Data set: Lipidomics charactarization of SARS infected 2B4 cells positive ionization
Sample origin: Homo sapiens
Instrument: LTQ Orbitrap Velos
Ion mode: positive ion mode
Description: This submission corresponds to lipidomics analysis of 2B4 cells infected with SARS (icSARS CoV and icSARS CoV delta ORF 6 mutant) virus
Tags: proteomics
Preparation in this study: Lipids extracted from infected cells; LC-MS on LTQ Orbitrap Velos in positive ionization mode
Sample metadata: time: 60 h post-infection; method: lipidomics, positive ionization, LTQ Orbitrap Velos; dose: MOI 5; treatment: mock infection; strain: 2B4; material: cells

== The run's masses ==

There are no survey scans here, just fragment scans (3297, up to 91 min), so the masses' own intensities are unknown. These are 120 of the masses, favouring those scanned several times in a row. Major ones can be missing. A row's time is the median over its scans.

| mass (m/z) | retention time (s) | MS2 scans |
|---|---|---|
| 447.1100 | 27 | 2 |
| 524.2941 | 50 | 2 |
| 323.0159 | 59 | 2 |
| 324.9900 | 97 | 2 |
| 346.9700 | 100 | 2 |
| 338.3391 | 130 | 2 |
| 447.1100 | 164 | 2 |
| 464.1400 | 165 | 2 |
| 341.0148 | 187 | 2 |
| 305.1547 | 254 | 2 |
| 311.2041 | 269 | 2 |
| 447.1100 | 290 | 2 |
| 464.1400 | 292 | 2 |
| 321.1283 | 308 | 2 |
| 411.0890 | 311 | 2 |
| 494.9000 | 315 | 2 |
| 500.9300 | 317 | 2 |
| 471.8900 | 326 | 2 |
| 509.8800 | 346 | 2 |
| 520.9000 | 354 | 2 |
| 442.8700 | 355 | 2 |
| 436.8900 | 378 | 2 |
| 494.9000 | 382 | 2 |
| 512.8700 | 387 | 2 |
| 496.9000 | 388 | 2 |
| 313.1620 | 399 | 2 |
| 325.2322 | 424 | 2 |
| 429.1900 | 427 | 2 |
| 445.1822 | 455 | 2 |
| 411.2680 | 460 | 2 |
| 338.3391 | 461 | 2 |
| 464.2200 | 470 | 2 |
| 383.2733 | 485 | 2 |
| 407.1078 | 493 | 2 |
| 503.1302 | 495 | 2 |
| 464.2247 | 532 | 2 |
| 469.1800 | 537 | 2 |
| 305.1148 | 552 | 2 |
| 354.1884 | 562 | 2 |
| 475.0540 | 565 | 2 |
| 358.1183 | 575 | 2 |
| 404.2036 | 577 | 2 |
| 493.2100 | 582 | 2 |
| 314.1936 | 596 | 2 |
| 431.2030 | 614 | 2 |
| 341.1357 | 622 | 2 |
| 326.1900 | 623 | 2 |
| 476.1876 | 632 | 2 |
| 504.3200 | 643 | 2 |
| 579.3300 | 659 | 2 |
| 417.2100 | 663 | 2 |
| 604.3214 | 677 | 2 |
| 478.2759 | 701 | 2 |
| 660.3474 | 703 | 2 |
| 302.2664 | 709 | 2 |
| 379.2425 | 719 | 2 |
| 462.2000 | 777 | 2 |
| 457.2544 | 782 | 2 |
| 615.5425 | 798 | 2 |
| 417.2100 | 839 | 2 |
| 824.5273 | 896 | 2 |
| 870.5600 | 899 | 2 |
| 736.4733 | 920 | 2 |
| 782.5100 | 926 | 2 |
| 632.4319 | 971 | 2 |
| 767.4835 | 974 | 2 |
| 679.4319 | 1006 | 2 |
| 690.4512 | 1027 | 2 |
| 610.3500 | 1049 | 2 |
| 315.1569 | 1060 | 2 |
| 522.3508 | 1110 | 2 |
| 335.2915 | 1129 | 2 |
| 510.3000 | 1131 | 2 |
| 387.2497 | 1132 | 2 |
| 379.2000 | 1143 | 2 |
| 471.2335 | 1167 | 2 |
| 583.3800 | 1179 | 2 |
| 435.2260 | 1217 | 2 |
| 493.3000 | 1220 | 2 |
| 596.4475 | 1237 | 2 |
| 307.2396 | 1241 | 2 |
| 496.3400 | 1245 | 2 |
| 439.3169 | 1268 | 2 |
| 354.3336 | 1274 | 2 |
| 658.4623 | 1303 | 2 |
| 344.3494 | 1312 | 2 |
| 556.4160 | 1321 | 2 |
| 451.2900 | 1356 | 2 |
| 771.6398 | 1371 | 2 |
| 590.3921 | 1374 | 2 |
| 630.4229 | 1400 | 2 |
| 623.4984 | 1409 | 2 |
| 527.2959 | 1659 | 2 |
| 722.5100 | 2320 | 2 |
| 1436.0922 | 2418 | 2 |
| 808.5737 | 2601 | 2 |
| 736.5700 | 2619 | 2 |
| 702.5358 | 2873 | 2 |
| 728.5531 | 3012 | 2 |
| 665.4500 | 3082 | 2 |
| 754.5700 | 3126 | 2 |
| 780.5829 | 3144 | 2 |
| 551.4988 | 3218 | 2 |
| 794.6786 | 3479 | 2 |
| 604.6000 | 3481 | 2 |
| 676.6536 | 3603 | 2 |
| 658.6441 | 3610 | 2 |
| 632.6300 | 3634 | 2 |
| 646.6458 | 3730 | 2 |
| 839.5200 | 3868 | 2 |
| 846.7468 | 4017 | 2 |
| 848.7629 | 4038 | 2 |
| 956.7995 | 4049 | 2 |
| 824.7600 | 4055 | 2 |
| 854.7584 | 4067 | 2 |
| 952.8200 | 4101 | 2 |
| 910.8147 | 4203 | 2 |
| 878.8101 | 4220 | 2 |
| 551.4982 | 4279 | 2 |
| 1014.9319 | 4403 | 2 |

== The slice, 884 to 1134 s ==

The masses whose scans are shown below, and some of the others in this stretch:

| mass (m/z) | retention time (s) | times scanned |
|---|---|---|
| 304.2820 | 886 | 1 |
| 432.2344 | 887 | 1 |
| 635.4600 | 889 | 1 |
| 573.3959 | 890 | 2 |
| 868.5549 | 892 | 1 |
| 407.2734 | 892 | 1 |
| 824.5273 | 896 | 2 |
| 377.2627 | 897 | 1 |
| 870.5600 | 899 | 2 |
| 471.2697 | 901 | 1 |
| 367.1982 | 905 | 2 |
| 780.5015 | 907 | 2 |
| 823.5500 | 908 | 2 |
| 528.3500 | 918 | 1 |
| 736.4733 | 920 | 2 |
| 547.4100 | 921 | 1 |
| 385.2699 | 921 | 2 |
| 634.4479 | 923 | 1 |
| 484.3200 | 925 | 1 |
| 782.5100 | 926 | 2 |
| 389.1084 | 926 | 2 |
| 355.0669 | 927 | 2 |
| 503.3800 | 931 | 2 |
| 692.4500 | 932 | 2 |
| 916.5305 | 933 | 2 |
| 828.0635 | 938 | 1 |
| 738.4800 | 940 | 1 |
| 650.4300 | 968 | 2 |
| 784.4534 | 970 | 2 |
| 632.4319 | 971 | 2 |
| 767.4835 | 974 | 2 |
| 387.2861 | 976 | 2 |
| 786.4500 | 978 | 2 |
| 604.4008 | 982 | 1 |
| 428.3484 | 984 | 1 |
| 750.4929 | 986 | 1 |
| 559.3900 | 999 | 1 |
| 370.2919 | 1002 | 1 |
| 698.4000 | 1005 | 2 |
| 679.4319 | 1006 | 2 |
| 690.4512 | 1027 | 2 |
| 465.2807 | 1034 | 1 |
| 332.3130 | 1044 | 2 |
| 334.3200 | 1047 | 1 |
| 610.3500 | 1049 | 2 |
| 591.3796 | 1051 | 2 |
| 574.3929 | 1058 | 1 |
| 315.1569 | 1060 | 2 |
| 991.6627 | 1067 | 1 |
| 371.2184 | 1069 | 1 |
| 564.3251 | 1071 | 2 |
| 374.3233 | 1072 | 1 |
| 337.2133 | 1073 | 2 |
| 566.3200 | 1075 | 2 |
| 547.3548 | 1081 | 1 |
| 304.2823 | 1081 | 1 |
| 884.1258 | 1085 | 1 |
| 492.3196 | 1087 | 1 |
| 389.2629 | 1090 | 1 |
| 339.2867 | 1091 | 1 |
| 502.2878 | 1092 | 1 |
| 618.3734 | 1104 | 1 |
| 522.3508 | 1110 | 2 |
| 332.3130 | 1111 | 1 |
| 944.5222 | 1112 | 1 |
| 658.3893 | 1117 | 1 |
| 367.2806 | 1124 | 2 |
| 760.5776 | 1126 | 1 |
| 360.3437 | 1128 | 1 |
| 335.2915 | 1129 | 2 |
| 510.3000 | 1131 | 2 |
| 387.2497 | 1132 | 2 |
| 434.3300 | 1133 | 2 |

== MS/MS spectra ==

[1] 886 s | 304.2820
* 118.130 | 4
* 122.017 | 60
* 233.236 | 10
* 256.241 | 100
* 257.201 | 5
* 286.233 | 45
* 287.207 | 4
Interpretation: Ion formula probably C17H38NO3+. This scan alone may not settle the call.

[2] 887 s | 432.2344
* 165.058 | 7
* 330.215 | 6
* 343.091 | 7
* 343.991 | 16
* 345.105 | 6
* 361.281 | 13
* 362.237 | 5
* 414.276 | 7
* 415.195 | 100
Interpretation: Ion formula probably C24H34NO6+. This scan alone may not settle the call.

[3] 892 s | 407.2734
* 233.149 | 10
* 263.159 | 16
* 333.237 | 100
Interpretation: Ranked ion formulas (unconfirmed): C22H40NaO5+, score 0.23.

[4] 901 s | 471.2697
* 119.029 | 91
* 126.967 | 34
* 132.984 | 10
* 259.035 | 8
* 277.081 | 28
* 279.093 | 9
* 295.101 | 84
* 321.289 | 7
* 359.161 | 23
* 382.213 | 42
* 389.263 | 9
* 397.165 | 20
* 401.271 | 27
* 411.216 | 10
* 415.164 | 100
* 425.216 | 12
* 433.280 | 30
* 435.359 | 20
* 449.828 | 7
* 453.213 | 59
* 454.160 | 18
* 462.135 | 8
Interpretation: Ion formula probably C28H39O6+. This scan alone may not settle the call. Some main peaks are unassigned, so the spectrum may be mixed.

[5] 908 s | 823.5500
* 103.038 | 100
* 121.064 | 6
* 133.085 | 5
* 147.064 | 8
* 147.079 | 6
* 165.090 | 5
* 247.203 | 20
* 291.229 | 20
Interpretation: Fragments with one fitting formula: 133.085 C6H13O3+, 121.064 C8H9O+, 103.038 C4H7O3+.

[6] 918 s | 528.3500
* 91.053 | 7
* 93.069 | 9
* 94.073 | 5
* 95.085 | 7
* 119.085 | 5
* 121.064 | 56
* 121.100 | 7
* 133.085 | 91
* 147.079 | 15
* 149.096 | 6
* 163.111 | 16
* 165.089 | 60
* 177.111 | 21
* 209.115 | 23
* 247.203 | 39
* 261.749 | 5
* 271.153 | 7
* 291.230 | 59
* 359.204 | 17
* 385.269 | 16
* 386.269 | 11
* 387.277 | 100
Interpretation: Fragments with one fitting formula: 163.111 C11H15O+, 133.085 C6H13O3+, 121.100 C9H13+, 121.064 C8H9O+, 119.085 C9H11+, 95.085 C7H11+, 93.069 C7H9+, 91.053 C7H7+. Often a marker: 133.085 (polyethylene glycol unit); isomers are possible.

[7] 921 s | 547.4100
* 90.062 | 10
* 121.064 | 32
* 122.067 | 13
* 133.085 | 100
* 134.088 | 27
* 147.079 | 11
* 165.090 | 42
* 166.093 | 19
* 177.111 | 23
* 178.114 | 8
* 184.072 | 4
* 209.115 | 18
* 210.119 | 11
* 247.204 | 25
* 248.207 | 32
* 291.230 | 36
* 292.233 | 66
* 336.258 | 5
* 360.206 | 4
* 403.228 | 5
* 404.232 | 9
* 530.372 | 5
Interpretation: Ranked ion formulas (unconfirmed): C29H59N2O5S+, score 0.13. Fragments with one fitting formula: 133.085 C6H13O3+, 121.064 C8H9O+. Often a marker: 133.085 (polyethylene glycol unit); isomers are possible.

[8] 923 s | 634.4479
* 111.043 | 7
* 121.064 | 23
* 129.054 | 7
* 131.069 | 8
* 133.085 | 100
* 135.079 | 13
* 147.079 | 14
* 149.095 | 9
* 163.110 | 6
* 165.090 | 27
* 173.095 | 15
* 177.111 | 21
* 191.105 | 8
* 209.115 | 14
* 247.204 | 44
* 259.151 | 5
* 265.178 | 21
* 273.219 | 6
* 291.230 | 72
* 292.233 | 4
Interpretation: Tentatively Nonoxynol-9, CCCCCCCCCc1ccc(OCCOCCOCCOCCOCCOCCOCCOCCOCCO)cc1 (C33H60O10, [M+NH4]+). (p = 0.64). Class: Phenol ethers.
Annotated peaks: m/z 111.043 C6H7O2+ | m/z 121.064 C8H9O+ | m/z 129.054 C6H9O3+ | m/z 131.069 C6H11O3+ | m/z 133.085 C6H13O3+ | m/z 135.079 C9H11O+ | m/z 147.079 C10H11O+ | m/z 149.095 C10H13O+ | m/z 163.110 C11H15O+ | m/z 165.090 C10H13O2+ | m/z 173.095 C12H13O+ | m/z 177.111 C8H17O4+ | m/z 191.105 C12H15O2+ | m/z 209.115 C12H17O3+ | m/z 247.204 C17H27O+ | m/z 265.178 C16H25O3+ | m/z 273.219 C19H29O+ | m/z 291.230 C19H31O2+
Chance of each structure for C33H60O10 [M+NH4]+: Nonoxynol-9, CCCCCCCCCc1ccc(OCCOCCOCCOCCOCCOCCOCCOCCOCCO)cc1: 64% | CCC(C)CC(C)(CC)c1ccc(OCCOCCOCCOCCOCCOCCOCCOCCOCCO)cc1: 6% | CCC(C)CCC(CC)c1ccc(OCCOCCOCCOCCOCCOCCOCCOCCOCCO)cc1: 5% | CCCCCCC(C)(C)c1ccc(OCCOCCOCCOCCOCCOCCOCCOCCOCCO)cc1: 4% | not listed: 21%

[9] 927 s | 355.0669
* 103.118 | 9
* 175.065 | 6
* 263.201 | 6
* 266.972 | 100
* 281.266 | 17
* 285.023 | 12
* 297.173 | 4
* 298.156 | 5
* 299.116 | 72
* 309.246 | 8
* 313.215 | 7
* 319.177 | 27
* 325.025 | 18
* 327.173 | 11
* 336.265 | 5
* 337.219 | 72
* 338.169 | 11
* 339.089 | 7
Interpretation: Likely siloxane background ion. This scan alone may not settle the call. (p = 0.93)

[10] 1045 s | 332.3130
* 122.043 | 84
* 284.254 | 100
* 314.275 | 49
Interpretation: Ion formula probably C19H42NO3+. This scan alone may not settle the call.

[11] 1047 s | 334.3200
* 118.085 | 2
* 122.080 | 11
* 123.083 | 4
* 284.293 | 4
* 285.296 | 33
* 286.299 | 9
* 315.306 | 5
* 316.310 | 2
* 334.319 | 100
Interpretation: Fragments with one fitting formula: 122.080 C4H12NO3+, 118.085 C5H12NO2+.

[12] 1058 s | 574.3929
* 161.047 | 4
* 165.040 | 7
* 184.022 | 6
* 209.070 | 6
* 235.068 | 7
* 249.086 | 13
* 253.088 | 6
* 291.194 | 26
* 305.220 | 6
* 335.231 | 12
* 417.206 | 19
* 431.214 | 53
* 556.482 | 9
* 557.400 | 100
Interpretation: Ion formula probably C30H56NO9+. This scan alone may not settle the call. Some main peaks are unassigned, so the spectrum may be mixed.

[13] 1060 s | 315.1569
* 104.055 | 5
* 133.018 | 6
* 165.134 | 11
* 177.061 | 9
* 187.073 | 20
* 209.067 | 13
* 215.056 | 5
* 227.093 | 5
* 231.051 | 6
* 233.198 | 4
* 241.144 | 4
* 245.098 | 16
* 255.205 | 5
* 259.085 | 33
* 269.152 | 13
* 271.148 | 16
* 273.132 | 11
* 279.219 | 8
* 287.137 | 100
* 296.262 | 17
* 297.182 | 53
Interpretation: Ion formula probably C19H23O4+. This scan alone may not settle the call.

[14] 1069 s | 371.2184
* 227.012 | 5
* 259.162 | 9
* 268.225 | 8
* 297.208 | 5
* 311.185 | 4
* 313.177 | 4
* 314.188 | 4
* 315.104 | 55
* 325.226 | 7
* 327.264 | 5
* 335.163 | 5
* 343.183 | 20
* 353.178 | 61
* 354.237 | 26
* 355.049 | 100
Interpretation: Ion formula probably C23H31O4+. This scan alone may not settle the call. Some main peaks are unassigned, so the spectrum may be mixed.

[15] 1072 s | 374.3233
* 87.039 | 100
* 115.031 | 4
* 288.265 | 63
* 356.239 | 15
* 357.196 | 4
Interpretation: Ion formula probably C21H44NO4+. This scan alone may not settle the call. Some main peaks are unassigned, so the spectrum may be mixed.

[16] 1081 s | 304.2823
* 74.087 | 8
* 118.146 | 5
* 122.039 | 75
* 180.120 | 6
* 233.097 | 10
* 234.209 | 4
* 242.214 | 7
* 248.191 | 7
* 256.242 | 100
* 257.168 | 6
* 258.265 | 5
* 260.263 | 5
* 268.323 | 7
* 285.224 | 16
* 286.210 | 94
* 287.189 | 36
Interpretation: Ion formula probably C17H38NO3+. This scan alone may not settle the call.

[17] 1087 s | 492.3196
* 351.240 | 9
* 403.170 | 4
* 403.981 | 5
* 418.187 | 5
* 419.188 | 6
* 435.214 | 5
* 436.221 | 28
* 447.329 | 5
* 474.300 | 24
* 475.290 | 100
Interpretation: Ion formula probably C28H47NO4P+. This ion alone may not settle the call.

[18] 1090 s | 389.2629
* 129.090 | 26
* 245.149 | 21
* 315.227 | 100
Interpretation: Ranked ion formulas (unconfirmed): C22H38NaO4+, score 0.16. Fragments with one fitting formula: 129.090 C7H13O2+.

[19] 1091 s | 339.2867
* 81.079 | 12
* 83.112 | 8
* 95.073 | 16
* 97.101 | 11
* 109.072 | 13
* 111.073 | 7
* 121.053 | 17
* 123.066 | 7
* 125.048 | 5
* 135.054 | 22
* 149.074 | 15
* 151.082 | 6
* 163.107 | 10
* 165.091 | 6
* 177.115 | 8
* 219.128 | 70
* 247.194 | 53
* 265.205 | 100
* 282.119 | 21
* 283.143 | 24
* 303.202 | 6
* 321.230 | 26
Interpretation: Ion formula C21H39O3+; adduct and structure open. This scan alone may not settle the call. Some main peaks are unassigned, so the spectrum may be mixed.

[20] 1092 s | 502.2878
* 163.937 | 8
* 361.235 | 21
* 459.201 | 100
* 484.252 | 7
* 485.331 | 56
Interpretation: Ion formula probably C23H46NNaO7P+. This scan alone may not settle the call. Some main peaks are unassigned, so the spectrum may be mixed.

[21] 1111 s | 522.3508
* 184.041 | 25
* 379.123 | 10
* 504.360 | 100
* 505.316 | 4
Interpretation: Ion formula C26H53NO7P+; adduct and structure open. This scan alone may not settle the call. Some main peaks are unassigned, so the spectrum may be mixed.

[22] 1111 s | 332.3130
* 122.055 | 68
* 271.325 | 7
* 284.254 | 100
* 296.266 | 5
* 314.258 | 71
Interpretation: Ion formula C19H42NO3+; adduct and structure open. This scan alone may not settle the call.

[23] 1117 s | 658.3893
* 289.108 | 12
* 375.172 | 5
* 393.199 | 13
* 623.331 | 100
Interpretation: Ion formula C37H56NO9+; adduct and structure open. This scan alone may not settle the call. Some main peaks are unassigned, so the spectrum may be mixed.

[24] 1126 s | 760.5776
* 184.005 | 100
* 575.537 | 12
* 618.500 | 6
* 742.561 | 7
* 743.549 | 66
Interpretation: Ion formula probably C42H83NO8P+. This scan alone may not settle the call.

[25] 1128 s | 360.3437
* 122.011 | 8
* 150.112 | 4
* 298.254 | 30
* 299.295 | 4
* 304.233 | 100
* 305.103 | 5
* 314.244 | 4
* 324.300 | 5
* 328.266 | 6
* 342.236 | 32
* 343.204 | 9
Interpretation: Ion formula probably C21H46NO3+. This scan alone may not settle the call.

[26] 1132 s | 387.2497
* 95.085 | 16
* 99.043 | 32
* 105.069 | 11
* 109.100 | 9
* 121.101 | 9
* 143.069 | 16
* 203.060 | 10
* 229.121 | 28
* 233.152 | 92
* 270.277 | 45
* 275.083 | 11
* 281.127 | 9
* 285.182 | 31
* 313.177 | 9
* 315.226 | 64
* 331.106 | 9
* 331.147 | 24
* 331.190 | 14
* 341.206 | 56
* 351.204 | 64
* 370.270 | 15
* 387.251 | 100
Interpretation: C24H35O4+; most likely C24H34O4 as [M+H]+. No structure assigned.

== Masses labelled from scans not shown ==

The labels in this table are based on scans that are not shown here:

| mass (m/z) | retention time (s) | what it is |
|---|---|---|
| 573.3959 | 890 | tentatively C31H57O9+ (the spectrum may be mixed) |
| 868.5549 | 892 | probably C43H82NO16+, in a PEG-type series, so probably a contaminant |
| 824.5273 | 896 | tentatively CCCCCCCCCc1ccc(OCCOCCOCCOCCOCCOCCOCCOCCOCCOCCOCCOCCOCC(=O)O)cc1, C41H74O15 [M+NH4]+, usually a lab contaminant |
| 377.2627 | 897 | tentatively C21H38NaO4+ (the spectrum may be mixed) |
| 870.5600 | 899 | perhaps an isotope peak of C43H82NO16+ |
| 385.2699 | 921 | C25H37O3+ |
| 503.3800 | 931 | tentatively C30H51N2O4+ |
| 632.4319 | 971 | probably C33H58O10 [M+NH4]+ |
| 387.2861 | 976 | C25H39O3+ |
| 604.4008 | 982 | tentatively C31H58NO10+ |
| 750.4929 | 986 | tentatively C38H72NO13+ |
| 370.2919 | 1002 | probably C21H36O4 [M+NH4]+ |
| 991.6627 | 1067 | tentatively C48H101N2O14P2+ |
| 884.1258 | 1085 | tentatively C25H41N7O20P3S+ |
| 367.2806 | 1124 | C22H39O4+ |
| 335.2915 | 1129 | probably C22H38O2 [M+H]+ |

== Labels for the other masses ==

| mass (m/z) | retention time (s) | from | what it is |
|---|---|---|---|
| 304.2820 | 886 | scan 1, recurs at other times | tentatively C17H38NO3+ (perhaps background, or a peak's tail) |
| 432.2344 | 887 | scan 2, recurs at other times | tentatively C24H34NO6+ (perhaps background, or a peak's tail) |
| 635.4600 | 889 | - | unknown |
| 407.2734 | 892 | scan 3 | unknown |
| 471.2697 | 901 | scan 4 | tentatively C28H39O6+ (the spectrum may be mixed) |
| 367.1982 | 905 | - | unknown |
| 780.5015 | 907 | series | probably an ethoxylated polymer, one of a series 44.026 Da apart in neutral mass |
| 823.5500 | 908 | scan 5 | unknown |
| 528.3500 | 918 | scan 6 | unknown |
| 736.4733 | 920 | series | probably an ethoxylated polymer, one of a series 44.026 Da apart in neutral mass |
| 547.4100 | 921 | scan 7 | unknown |
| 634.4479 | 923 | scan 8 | tentatively Nonoxynol-9, C33H60O10 [M+NH4]+, usually a lab contaminant |
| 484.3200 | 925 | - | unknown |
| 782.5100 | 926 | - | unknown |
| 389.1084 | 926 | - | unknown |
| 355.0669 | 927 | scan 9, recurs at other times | probably a siloxane background ion (perhaps background, or a peak's tail) |
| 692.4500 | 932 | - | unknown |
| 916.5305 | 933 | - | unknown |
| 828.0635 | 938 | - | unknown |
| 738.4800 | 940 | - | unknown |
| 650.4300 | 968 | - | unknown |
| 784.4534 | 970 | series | probably an ethoxylated polymer, one of a series 44.026 Da apart in neutral mass |
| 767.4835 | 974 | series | probably an ethoxylated polymer, one of a series 44.026 Da apart in neutral mass |
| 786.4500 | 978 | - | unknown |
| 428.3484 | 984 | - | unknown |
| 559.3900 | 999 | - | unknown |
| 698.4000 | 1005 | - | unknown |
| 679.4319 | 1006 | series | probably an ethoxylated polymer, one of a series 44.026 Da apart in neutral mass |
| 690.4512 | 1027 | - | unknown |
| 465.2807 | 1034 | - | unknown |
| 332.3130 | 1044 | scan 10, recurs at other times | tentatively C19H42NO3+ (perhaps background, or a peak's tail) |
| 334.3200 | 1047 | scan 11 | unknown |
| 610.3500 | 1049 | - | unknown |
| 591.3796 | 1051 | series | probably an ethoxylated polymer, one of a series 44.026 Da apart in neutral mass |
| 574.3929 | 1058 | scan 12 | tentatively C30H56NO9+ (the spectrum may be mixed) |
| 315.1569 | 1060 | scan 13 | tentatively C19H23O4+ |
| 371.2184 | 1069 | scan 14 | tentatively C23H31O4+ (the spectrum may be mixed) |
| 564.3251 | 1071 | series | probably an ethoxylated polymer, one of a series 44.026 Da apart in neutral mass |
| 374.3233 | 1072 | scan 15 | tentatively C21H44NO4+ (the spectrum may be mixed) |
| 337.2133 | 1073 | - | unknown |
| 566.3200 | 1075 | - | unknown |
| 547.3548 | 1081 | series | probably an ethoxylated polymer, one of a series 44.026 Da apart in neutral mass |
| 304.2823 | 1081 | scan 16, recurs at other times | tentatively C17H38NO3+ (perhaps background, or a peak's tail) |
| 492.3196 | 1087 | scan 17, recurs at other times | tentatively C28H47NO4P+ (perhaps background, or a peak's tail) |
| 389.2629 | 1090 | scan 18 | unknown |
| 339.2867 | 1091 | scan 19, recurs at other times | probably C21H39O3+ (the spectrum may be mixed) (perhaps background, or a peak's tail) |
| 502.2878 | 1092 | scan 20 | tentatively C23H46NNaO7P+ (the spectrum may be mixed) |
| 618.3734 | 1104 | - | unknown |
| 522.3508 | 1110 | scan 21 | probably C26H53NO7P+ (the spectrum may be mixed) |
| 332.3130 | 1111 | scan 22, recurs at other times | probably C19H42NO3+ (perhaps background, or a peak's tail) |
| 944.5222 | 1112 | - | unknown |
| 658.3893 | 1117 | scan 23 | probably C37H56NO9+ (the spectrum may be mixed) |
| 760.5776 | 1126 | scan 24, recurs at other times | tentatively C42H83NO8P+ (perhaps background, or a peak's tail) |
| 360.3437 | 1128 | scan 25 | tentatively C21H46NO3+ |
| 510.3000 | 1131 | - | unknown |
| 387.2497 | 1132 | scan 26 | probably C24H34O4 [M+H]+ |
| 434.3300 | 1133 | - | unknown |